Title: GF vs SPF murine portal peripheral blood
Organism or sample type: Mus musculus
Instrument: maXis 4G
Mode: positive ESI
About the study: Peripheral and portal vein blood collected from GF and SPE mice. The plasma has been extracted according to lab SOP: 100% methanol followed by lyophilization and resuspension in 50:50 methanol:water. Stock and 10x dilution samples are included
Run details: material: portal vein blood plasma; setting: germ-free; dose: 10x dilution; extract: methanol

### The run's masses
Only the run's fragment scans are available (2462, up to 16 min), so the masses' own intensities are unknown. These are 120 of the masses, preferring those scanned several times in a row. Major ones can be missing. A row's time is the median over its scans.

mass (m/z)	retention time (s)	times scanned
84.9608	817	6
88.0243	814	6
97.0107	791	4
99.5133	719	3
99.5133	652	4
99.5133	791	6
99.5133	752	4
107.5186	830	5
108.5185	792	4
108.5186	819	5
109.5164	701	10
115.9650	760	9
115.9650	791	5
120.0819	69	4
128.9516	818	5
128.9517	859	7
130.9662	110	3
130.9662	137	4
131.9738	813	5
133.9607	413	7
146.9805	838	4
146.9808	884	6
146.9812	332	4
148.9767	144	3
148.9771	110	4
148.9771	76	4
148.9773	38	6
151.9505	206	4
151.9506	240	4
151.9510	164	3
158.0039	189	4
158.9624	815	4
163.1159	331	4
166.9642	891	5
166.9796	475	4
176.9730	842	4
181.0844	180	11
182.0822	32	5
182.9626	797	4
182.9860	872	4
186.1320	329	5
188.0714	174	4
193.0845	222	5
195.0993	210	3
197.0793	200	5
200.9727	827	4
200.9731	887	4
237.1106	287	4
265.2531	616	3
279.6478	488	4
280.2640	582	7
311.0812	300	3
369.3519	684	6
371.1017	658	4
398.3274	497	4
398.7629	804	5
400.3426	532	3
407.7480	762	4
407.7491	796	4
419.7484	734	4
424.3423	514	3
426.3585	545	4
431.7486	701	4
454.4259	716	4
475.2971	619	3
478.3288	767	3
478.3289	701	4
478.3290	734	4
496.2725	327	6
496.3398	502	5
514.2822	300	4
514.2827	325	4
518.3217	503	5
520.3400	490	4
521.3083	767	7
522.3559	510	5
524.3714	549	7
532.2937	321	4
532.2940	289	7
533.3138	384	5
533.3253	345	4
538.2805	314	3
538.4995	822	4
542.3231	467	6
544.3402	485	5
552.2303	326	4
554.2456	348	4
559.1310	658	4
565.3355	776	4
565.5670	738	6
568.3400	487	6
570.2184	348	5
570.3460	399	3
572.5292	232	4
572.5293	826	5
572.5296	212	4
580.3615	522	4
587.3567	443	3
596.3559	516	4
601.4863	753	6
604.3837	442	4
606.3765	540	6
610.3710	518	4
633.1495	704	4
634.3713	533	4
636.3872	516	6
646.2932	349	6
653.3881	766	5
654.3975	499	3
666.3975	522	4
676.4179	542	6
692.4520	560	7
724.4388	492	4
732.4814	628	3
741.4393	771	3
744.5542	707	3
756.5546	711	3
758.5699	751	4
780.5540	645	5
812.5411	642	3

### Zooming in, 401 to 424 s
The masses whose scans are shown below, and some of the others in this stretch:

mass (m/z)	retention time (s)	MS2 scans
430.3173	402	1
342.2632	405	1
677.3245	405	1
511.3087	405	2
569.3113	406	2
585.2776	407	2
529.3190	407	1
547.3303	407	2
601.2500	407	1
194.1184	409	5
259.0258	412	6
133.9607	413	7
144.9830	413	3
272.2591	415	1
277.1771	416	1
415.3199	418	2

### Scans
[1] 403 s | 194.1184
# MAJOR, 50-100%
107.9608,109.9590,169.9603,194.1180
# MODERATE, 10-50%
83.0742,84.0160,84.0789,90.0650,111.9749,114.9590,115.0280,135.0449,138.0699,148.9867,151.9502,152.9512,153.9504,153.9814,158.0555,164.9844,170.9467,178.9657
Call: Ion formula probably C11H16NO2+. This scan alone may not settle the call. Much of the strong signal is not assigned to this ion.

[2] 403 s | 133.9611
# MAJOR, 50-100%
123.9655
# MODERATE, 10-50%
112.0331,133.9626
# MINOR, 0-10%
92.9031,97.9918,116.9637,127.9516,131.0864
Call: Reads as inorganic or metal-containing ion. This scan alone may not settle the call.

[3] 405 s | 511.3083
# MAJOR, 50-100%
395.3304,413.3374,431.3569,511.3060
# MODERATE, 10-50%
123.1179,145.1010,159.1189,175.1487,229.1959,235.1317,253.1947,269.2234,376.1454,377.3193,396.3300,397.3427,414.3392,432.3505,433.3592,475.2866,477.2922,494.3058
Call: Unassigned.

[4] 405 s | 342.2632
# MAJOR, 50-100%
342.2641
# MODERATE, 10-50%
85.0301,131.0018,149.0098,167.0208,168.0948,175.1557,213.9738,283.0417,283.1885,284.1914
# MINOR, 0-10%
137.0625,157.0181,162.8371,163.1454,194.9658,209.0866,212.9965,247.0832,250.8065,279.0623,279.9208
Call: Ion formula probably C19H36NO4+. This scan alone may not settle the call.

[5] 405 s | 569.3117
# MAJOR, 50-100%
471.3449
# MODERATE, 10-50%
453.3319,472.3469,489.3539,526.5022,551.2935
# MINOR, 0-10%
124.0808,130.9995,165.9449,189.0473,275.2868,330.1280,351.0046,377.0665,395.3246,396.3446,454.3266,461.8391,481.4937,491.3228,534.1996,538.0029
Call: Ion formula probably C28H50NaO8S+. This scan alone may not settle the call.

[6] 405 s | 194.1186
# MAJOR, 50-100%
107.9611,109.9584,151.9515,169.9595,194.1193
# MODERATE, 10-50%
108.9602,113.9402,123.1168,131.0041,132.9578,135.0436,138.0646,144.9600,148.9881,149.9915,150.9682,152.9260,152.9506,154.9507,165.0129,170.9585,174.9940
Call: Ion formula probably C11H16NO2+. This scan alone may not settle the call. Much of the strong signal is not assigned to this ion.

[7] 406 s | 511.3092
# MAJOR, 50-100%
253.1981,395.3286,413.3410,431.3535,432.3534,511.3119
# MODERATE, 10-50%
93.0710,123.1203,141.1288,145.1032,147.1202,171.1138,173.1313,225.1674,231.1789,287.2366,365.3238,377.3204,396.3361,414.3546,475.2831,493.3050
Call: Ion formula C28H47O6S+; adduct and structure open.

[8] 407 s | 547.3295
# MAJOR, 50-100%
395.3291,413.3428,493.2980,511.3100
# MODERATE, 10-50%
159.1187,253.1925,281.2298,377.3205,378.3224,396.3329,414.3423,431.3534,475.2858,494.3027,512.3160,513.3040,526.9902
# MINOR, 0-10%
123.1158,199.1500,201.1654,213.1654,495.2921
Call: C28H51O8S+; most likely C28H50O8S as [M+H]+. No structure assigned.

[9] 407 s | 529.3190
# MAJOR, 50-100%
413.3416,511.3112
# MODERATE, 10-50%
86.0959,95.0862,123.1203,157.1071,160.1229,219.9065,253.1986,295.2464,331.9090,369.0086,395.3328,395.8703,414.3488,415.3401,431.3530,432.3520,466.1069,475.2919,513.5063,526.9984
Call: Neutral losses: H2O to 511.3112, 3 H2O to 475.2919.

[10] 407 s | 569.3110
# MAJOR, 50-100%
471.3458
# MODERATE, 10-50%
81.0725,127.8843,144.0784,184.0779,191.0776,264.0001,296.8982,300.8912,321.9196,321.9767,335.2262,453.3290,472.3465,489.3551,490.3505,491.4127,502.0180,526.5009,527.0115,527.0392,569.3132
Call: Comes out with scan 8, and the two masses fit one molecule, C28H50O8S, as [M+H]+ there and [M+Na]+ here. That would make the ion C28H50NaO8S+.

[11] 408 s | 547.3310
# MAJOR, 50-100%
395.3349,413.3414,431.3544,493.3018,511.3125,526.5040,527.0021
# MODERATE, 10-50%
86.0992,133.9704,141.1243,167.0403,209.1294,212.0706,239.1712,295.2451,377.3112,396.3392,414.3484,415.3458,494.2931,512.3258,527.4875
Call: Ion formula probably C28H51O8S+.

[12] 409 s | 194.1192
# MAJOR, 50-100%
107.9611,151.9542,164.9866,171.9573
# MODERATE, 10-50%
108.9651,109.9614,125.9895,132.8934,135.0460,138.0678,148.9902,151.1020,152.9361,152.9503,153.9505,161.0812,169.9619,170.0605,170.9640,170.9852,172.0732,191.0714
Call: Reads as inorganic or metal-containing ion.

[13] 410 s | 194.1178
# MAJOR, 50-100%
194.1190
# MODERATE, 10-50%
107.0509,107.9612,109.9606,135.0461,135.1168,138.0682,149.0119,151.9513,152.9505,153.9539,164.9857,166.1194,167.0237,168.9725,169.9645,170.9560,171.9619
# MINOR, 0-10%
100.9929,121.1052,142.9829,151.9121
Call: Ion formula probably C11H16NO2+. Much of the strong signal is not assigned to this ion.

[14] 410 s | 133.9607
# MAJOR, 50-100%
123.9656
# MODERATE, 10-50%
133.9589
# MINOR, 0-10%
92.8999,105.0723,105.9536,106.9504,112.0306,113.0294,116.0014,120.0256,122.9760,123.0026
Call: Reads as inorganic or metal-containing ion. This scan alone may not settle the call.

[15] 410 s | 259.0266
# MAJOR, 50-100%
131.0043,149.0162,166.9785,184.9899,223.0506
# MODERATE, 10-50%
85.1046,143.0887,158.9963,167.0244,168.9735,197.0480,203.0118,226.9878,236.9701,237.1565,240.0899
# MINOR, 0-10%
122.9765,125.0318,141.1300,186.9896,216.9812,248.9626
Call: Ion formula probably C13H8ClN2O2+.
Peak formulas, by exact mass: 149.0162: C9H6Cl+ (C4H2N2O2 lost); 158.9963: C5H4ClN2O2+ (C8H4 lost); 197.0480: C12H7NO2+•; 223.0506: C13H7N2O2+ (HCl lost)

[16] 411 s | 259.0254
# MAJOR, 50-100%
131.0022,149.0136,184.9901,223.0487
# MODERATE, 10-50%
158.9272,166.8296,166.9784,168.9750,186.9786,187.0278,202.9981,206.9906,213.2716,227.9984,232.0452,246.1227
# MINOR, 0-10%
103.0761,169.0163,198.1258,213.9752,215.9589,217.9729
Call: Neutral losses: HCl to 223.0487.

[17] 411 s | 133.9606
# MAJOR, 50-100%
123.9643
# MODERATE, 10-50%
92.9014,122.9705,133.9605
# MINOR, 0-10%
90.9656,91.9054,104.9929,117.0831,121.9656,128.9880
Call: Reads as inorganic or metal-containing ion.

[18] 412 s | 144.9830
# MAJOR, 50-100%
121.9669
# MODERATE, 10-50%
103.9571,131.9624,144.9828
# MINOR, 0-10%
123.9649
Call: Reads as chromium adduct ion (CrC2H7NO3+). This scan alone may not settle the call.

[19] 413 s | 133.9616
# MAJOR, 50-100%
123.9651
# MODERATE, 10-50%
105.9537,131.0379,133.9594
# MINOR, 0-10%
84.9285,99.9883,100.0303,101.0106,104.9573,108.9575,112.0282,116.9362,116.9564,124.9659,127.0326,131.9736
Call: Reads as inorganic or metal-containing ion. This scan alone may not settle the call.

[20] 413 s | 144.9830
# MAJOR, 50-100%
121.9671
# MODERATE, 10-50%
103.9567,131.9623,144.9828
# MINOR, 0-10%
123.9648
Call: Reads as chromium adduct ion (CrC2H7NO3+). This scan alone may not settle the call.

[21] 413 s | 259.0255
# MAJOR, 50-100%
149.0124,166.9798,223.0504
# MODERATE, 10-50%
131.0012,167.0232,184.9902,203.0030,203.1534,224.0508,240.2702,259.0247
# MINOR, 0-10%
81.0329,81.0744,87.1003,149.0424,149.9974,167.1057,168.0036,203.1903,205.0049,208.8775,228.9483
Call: Neutral losses: HCl to 223.0504.

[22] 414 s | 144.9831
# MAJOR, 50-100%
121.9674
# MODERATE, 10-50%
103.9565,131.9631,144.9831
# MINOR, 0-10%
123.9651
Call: Reads as chromium adduct ion (CrC2H7NO3+). This scan alone may not settle the call.

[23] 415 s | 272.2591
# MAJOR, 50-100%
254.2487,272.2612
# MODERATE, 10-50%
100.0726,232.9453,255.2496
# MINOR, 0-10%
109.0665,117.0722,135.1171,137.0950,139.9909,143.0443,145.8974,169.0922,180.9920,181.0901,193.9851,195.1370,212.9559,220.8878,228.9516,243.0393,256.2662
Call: C16H34NO2+; most likely C16H33NO2 as [M+H]+. No structure assigned.
Peak formulas, by exact mass: 135.1171: C10H15+; 254.2487: C16H32NO+ (H2O lost); 272.2612: C16H34NO2+ (precursor)

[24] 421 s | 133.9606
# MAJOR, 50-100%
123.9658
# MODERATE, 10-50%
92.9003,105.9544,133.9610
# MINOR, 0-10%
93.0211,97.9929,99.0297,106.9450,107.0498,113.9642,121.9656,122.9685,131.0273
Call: Reads as inorganic or metal-containing ion. This scan alone may not settle the call.

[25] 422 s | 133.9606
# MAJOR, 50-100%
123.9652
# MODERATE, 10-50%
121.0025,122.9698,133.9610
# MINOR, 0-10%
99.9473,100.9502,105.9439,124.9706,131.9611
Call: Reads as inorganic or metal-containing ion.

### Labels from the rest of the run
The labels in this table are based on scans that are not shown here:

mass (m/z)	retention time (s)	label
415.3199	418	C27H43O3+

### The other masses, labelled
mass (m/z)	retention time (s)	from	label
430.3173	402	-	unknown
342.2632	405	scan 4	tentatively C19H36NO4+
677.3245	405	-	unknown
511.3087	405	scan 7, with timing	probably [M+H-2H2O]+ of the molecule that gives 547.3303 (C28H50O8S)
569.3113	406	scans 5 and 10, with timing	probably [M+Na]+ of the molecule that gives 547.3303 (C28H50O8S)
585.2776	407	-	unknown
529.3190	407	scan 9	unknown
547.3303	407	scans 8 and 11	probably C28H50O8S [M+H]+
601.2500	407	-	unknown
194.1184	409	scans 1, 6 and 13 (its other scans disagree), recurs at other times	tentatively C11H16NO2+ (the spectrum may be mixed) (perhaps background, or a peak's tail)
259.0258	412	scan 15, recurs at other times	tentatively C13H8ClN2O2+ (perhaps background, or a peak's tail)
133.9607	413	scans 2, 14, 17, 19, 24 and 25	probably an inorganic or metal-containing ion
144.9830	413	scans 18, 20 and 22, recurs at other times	probably a chromium adduct ion (perhaps background, or a peak's tail)
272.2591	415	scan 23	probably C16H33NO2 [M+H]+
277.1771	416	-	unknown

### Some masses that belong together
- At 407 s, 3 masses probably come from one molecule, C28H50O8S: 547.3303 [M+H]+, 569.3113 [M+Na]+ and 511.3087 [M+H-2H2O]+.